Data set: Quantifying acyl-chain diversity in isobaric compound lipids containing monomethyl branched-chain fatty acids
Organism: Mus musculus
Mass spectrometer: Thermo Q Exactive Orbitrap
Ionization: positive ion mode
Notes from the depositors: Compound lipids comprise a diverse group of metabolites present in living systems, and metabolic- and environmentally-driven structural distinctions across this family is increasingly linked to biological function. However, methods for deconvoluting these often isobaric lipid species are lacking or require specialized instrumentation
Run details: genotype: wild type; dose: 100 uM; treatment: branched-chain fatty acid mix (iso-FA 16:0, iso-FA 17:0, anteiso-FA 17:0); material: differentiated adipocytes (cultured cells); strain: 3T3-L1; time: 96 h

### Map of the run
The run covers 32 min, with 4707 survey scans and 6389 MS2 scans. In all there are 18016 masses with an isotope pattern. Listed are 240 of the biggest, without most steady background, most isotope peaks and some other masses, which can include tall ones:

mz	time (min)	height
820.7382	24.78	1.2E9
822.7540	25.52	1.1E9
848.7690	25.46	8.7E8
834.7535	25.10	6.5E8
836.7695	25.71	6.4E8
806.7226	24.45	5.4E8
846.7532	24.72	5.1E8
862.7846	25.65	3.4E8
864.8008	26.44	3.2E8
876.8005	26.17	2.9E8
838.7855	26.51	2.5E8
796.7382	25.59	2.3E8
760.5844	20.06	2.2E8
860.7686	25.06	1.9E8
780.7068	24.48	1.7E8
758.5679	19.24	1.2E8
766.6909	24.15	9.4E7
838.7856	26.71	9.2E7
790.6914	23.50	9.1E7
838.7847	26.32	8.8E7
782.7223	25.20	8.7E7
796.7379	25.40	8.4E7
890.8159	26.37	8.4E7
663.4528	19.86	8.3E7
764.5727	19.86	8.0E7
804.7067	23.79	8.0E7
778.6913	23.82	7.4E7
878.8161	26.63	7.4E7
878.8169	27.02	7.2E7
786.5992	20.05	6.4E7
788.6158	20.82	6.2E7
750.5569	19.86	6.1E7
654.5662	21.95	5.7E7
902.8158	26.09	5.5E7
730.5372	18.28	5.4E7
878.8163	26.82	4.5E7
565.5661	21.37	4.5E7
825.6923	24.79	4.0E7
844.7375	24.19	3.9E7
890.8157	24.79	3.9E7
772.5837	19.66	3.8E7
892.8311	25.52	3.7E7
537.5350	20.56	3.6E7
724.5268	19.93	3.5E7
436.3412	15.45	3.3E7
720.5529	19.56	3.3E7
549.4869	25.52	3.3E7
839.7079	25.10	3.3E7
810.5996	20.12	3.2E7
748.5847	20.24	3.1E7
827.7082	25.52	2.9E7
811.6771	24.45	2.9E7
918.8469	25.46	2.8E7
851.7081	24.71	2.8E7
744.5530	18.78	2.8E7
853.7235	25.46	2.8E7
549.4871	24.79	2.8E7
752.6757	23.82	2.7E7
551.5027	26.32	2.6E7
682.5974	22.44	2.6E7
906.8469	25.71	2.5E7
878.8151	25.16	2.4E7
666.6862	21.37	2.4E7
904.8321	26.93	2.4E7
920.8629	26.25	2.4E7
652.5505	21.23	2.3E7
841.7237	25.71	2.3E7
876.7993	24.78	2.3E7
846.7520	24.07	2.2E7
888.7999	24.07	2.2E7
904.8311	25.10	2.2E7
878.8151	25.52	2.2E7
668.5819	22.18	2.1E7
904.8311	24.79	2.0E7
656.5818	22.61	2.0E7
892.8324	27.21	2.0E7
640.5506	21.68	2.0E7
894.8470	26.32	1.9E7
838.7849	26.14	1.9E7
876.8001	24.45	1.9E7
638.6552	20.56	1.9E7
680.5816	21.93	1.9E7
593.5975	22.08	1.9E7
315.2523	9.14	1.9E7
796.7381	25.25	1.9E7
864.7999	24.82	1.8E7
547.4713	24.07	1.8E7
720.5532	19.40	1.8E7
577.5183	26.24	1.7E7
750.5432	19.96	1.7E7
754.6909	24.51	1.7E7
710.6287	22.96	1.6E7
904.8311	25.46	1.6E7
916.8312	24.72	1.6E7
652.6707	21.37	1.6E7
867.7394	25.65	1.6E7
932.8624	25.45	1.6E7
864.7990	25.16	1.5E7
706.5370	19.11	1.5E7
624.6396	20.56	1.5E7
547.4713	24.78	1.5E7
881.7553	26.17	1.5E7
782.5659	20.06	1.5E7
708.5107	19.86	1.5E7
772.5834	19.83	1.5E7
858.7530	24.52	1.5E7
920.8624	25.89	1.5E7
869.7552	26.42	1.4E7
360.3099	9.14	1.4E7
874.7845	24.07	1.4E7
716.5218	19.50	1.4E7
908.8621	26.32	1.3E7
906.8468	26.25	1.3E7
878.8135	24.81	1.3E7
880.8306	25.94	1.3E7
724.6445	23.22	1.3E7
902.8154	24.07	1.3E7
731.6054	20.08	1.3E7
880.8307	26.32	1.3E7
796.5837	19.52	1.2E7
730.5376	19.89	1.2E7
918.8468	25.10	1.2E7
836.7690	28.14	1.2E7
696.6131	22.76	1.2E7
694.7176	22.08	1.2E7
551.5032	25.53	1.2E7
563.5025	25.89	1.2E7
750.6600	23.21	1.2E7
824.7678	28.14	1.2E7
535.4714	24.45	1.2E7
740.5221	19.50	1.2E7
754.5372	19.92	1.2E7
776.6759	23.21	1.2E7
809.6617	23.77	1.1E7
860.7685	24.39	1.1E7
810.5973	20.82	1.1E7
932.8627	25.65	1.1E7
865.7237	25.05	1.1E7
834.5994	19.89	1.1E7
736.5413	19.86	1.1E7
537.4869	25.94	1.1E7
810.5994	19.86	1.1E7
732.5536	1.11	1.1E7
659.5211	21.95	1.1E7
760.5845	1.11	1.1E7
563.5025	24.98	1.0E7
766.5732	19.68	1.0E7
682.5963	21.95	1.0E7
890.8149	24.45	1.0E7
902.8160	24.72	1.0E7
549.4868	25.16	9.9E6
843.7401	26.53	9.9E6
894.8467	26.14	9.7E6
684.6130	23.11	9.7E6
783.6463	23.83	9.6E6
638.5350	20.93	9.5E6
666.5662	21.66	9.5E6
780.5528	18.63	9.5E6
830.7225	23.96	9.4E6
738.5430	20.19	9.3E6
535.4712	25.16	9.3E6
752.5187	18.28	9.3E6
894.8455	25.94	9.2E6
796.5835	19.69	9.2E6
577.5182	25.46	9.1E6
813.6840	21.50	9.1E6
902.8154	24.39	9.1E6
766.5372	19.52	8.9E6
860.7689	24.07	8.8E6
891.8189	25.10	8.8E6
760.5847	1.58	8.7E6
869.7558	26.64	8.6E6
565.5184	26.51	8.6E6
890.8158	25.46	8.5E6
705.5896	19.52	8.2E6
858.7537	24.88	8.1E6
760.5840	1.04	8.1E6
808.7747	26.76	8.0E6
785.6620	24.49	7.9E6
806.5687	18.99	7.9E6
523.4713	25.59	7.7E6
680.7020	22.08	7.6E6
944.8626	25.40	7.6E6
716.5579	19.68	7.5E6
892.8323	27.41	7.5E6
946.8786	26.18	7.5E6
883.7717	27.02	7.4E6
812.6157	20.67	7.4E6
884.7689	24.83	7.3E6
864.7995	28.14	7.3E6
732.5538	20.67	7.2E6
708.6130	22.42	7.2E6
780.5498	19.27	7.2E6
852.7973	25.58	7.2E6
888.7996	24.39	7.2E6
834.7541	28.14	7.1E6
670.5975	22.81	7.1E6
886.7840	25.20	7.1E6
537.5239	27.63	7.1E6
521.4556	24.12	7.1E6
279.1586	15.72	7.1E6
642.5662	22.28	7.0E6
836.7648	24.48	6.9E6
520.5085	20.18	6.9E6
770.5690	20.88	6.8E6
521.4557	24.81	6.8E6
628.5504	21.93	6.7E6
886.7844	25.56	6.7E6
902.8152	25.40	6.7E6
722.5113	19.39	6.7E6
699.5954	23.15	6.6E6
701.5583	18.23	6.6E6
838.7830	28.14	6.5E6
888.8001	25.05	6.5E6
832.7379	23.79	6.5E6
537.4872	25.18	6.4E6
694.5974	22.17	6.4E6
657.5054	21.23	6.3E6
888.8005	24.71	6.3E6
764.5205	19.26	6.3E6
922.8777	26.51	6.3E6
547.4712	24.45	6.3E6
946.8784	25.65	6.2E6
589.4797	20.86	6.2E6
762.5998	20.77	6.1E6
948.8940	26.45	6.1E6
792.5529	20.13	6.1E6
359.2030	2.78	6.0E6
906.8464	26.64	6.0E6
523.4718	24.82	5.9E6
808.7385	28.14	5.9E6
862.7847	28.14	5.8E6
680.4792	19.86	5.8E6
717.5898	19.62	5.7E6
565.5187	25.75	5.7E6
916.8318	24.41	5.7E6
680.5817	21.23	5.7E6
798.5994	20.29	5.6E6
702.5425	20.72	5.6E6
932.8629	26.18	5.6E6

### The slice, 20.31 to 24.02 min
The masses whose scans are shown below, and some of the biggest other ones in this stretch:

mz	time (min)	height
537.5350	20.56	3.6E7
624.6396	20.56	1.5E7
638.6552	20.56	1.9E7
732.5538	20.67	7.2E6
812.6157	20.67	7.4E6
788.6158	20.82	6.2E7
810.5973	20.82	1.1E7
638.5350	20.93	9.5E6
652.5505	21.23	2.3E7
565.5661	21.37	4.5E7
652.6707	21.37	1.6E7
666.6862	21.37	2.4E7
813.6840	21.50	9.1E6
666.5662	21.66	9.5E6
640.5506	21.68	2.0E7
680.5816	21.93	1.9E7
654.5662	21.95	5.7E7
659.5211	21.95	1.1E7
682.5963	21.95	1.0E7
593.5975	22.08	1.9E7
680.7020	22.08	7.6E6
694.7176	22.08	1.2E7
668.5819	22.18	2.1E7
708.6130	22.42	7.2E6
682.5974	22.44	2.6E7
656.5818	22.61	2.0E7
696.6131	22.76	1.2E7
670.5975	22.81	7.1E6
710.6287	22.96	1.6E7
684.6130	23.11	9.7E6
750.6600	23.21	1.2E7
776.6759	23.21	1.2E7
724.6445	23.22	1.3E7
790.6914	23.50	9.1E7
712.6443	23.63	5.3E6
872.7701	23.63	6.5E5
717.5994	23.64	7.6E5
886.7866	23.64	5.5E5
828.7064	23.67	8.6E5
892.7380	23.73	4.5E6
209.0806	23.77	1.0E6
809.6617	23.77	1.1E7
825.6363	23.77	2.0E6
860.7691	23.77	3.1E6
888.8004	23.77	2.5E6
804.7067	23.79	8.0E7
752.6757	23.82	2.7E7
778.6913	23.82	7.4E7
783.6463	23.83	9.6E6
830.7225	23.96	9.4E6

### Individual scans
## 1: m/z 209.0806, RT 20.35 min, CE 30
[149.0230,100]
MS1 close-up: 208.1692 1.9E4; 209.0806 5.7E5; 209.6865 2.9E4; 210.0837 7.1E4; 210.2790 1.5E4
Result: Likely formula C11H12O4 ([M+H]+, ion C11H13O4+). Confidence 1.00.
Chance of each structure for C11H12O4 [M+H]+: 2-propoxycarbonylbenzoic acid, CCCOC(=O)c1ccccc1C(=O)O, p=0.27; something else, p=0.73

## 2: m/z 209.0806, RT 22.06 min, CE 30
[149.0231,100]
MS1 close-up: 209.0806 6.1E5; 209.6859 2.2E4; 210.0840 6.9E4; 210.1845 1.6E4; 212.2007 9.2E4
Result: Likely formula C11H12O4 ([M+H]+, ion C11H13O4+). Confidence 1.00. Likely class: Benzene and substituted derivatives.
Chance of each structure for C11H12O4 [M+H]+: 2-propoxycarbonylbenzoic acid, CCCOC(=O)c1ccccc1C(=O)O, p=0.27; something else, p=0.73

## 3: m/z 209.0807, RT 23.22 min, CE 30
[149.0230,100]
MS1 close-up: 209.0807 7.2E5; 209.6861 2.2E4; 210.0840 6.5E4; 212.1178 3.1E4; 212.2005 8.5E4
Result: Likely formula C11H12O4 ([M+H]+, ion C11H13O4+). Confidence 1.00.
Chance of each structure for C11H12O4 [M+H]+: 2-propoxycarbonylbenzoic acid, CCCOC(=O)c1ccccc1C(=O)O, p=0.27; something else, p=0.73

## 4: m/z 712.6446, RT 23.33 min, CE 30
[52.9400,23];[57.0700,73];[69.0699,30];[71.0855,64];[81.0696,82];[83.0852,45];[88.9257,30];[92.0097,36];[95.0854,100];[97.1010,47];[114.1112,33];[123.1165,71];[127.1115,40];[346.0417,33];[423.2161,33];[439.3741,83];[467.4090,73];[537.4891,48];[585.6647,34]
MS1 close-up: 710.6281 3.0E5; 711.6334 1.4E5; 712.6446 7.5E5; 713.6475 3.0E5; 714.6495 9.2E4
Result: Likely formula C43H82O6 ([M+NH4]+, ion C43H86NO6+). Confidence 0.81.

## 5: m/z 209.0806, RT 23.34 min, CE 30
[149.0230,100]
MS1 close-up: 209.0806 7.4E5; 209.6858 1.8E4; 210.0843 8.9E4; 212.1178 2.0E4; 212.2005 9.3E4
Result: Likely formula C11H12O4 ([M+H]+, ion C11H13O4+). Confidence 1.00.
Chance of each structure for C11H12O4 [M+H]+: 2-propoxycarbonylbenzoic acid, CCCOC(=O)c1ccccc1C(=O)O, p=0.27; something else, p=0.73

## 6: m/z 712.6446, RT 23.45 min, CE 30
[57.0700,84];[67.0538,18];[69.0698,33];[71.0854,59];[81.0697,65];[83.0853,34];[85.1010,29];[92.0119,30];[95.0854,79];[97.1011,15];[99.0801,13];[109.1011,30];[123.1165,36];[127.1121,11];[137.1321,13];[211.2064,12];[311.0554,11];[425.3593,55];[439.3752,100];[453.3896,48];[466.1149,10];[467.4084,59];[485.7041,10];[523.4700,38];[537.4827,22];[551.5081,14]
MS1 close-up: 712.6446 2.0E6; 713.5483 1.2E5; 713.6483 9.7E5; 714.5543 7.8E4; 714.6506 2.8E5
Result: Lipid: TG 40:0 (C43H82O6, [M+NH4]+).

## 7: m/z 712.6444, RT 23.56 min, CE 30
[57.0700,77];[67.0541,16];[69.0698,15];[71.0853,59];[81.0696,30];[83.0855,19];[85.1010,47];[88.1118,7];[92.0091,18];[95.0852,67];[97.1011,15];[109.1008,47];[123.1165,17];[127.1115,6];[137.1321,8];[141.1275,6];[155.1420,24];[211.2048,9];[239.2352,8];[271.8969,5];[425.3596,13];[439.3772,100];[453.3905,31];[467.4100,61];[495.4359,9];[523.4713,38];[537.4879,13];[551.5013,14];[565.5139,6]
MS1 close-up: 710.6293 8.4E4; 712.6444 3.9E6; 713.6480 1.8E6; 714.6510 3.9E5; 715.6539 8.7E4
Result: triacylglycerol; TG 40:0; C43H82O6; [M+NH4]+.

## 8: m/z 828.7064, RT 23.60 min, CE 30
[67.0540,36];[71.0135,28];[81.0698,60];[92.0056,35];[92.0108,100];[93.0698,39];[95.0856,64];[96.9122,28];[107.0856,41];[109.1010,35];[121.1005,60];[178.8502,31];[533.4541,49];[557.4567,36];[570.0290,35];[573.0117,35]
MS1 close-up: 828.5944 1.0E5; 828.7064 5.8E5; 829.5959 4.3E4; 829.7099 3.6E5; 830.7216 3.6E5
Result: Best ion formula, uncertain: C52H94NO6+.

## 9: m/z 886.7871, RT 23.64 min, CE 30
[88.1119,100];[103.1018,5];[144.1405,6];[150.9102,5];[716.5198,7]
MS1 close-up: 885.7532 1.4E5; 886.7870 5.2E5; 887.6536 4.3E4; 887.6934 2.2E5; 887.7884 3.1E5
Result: Best ion formula, uncertain: C56H104NO6+. This scan alone may not settle the call. Confidence 0.83.

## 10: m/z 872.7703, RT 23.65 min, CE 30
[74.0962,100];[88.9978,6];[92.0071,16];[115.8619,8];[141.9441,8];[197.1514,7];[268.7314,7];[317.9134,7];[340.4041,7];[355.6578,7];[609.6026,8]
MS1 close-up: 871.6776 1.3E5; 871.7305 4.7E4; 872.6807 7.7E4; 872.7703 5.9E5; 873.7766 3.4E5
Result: Best ion formula, uncertain: C55H102NO6+. Confidence 0.68.

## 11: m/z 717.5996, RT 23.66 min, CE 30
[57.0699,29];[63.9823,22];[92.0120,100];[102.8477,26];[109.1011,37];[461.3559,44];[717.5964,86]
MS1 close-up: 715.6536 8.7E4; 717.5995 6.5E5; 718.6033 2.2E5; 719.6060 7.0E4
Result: This mass peaks at the same time as that of scan 6, and together they fit one molecule, C43H82O6, as [M+NH4]+ there and [M+Na]+ here. That would make the ion C43H82NaO6+.

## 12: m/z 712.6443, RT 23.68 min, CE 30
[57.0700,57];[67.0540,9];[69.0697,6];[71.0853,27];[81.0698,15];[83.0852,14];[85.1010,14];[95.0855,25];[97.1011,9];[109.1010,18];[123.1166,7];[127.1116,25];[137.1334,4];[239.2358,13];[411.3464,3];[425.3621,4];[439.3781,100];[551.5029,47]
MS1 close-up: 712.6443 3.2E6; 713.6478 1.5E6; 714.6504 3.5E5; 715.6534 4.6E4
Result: Level 3: TG 40:0 | C43H82O6 | [M+NH4]+.

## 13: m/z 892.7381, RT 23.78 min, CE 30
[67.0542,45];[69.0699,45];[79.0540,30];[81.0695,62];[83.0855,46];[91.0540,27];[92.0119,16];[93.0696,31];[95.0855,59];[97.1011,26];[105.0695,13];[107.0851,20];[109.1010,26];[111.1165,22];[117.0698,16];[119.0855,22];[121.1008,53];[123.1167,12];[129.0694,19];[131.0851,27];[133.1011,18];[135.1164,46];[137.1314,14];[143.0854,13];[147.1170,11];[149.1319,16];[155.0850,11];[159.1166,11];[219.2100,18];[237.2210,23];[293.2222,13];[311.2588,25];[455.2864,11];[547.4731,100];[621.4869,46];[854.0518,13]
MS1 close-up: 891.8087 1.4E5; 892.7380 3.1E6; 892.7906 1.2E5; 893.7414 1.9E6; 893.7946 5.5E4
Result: Ion formula C57H98NO6+; adduct and structure open. Confidence 1.00.

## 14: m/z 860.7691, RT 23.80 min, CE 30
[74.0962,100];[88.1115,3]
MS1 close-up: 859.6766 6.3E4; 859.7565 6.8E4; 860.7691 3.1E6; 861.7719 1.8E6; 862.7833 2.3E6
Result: Best ion formula, uncertain: C54H102NO6+. Confidence 0.86.

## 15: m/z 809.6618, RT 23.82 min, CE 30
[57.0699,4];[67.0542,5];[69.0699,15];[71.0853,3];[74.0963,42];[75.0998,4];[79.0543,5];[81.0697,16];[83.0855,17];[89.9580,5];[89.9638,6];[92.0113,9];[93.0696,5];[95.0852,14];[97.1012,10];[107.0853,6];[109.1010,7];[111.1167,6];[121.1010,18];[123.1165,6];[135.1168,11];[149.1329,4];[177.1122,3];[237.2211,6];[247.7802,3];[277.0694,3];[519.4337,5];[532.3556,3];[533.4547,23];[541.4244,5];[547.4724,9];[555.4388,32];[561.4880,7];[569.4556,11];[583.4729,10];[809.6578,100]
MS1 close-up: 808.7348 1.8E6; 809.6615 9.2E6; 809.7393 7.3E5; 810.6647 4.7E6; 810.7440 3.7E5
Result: Ion formula C50H90NaO6+; adduct and structure open. Confidence 0.95.

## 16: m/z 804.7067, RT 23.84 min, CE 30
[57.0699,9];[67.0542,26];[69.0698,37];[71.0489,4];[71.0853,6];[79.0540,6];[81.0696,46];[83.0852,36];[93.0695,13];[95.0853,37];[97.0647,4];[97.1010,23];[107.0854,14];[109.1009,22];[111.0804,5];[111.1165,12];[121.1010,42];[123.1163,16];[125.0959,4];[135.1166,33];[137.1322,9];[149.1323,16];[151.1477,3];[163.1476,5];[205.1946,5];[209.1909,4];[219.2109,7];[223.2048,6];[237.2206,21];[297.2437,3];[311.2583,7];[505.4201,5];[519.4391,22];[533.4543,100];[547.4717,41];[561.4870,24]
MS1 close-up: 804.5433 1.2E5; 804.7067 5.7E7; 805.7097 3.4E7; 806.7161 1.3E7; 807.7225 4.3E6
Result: Appears at about the same time as scan 15, and the two masses fit one molecule, C50H90O6, as [M+Na]+ there and [M+NH4]+ here. Lipid: TG 47:3 (C50H90O6, [M+NH4]+).

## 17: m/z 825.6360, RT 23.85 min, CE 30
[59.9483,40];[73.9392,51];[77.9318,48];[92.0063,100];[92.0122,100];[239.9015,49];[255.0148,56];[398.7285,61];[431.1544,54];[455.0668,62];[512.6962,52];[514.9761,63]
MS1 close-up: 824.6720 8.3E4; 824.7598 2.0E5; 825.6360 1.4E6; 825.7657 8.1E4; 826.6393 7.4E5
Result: Appears at about the same time as scan 16, and the two masses fit one molecule, C50H90O6, as [M+NH4]+ there and [M+K]+ here. The ion is then C50H90KO6+.

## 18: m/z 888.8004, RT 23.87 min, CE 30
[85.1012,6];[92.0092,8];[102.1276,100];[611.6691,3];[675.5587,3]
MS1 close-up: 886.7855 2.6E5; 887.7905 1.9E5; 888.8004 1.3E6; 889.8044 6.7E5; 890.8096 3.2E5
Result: Best ion formula, uncertain: C56H106NO6+. This scan alone may not settle the call. Confidence 0.85.

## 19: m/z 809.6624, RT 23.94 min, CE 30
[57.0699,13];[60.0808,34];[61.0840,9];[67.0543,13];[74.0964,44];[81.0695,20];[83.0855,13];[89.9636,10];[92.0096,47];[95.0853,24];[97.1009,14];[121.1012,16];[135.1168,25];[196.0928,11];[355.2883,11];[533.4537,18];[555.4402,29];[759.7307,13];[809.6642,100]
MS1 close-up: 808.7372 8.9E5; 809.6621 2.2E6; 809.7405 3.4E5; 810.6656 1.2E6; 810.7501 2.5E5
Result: Appears at about the same time as scan 16, and together they fit one molecule, C50H90O6, as [M+NH4]+ there and [M+Na]+ here. That would make the ion C50H90NaO6+.

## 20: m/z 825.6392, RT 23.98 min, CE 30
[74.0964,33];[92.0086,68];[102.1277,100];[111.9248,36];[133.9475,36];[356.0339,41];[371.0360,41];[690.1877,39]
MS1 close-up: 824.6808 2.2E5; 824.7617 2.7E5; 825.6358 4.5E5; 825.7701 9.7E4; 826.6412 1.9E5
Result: Elutes with scan 16, and the two masses fit one molecule, C50H90O6, as [M+NH4]+ there and [M+K]+ here. The ion is then C50H90KO6+.

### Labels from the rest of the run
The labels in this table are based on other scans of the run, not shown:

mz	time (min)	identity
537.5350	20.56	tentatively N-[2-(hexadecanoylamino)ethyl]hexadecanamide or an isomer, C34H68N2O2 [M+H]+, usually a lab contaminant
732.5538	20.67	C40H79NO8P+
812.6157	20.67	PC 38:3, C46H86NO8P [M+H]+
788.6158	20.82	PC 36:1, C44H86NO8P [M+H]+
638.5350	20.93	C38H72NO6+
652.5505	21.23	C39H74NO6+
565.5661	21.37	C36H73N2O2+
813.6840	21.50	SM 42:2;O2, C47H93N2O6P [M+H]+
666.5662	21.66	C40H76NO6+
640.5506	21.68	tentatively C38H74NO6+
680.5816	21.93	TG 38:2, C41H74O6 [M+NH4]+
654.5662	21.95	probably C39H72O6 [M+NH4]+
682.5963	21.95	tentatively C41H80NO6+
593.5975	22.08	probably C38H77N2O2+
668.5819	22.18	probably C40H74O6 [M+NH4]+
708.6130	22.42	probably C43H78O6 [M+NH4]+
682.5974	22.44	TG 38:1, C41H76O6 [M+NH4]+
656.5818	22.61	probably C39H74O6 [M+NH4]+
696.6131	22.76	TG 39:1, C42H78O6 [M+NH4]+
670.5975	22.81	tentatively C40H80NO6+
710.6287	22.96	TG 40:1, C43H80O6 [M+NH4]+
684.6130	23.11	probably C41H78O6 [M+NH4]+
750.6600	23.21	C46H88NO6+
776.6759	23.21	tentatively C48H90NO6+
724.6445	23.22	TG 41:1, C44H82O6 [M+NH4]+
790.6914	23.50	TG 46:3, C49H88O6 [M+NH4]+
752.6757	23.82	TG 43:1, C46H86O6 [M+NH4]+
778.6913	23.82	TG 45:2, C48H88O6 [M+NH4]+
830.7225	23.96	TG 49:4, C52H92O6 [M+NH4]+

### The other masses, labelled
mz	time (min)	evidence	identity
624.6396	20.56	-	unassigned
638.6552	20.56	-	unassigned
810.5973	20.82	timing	probably [M+Na]+ of the molecule that gives 788.6158 (PC 36:1)
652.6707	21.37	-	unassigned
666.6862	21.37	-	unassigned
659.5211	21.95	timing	probably [M+Na]+ of the molecule that gives 654.5662 (C39H72O6)
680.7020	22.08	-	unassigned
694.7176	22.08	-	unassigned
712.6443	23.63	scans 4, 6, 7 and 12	TG 40:0, C43H82O6 [M+NH4]+
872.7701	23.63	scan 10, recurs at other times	tentatively C55H102NO6+ (perhaps background, or a peak's tail)
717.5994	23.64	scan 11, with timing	probably [M+Na]+ of the molecule that gives 712.6443 (TG 40:0)
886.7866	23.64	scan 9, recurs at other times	tentatively C56H104NO6+ (perhaps background, or a peak's tail)
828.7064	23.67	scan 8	tentatively C52H94NO6+
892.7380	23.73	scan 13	C57H98NO6+
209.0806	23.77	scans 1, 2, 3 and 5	probably C11H12O4 [M+H]+
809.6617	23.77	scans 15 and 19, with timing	probably [M+Na]+ of the molecule that gives 804.7067 (TG 47:3)
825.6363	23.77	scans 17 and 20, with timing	probably [M+K]+ of the molecule that gives 804.7067 (TG 47:3)
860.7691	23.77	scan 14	tentatively C54H102NO6+
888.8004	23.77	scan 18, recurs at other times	tentatively C56H106NO6+ (perhaps background, or a peak's tail)
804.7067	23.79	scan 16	TG 47:3, C50H90O6 [M+NH4]+
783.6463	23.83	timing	probably [M+Na]+ of the molecule that gives 778.6913 (TG 45:2)

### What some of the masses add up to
- At 20.82 min, 2 masses probably come from one molecule, PC 36:1 (C44H86NO8P): 788.6158 [M+H]+ and 810.5973 [M+Na]+.
- At 21.95 min, 2 masses probably come from one molecule, C39H72O6: 654.5662 [M+NH4]+ and 659.5211 [M+Na]+.
- At 23.63 min, 2 masses probably come from one molecule, TG 40:0 (C43H82O6): 712.6443 [M+NH4]+ and 717.5994 [M+Na]+.
- At 23.79 min, 3 masses probably come from one molecule, TG 47:3 (C50H90O6): 804.7067 [M+NH4]+, 809.6617 [M+Na]+ and 825.6363 [M+K]+.
- At 23.82 min, 2 masses probably come from one molecule, TG 45:2 (C48H88O6): 778.6913 [M+NH4]+ and 783.6463 [M+Na]+.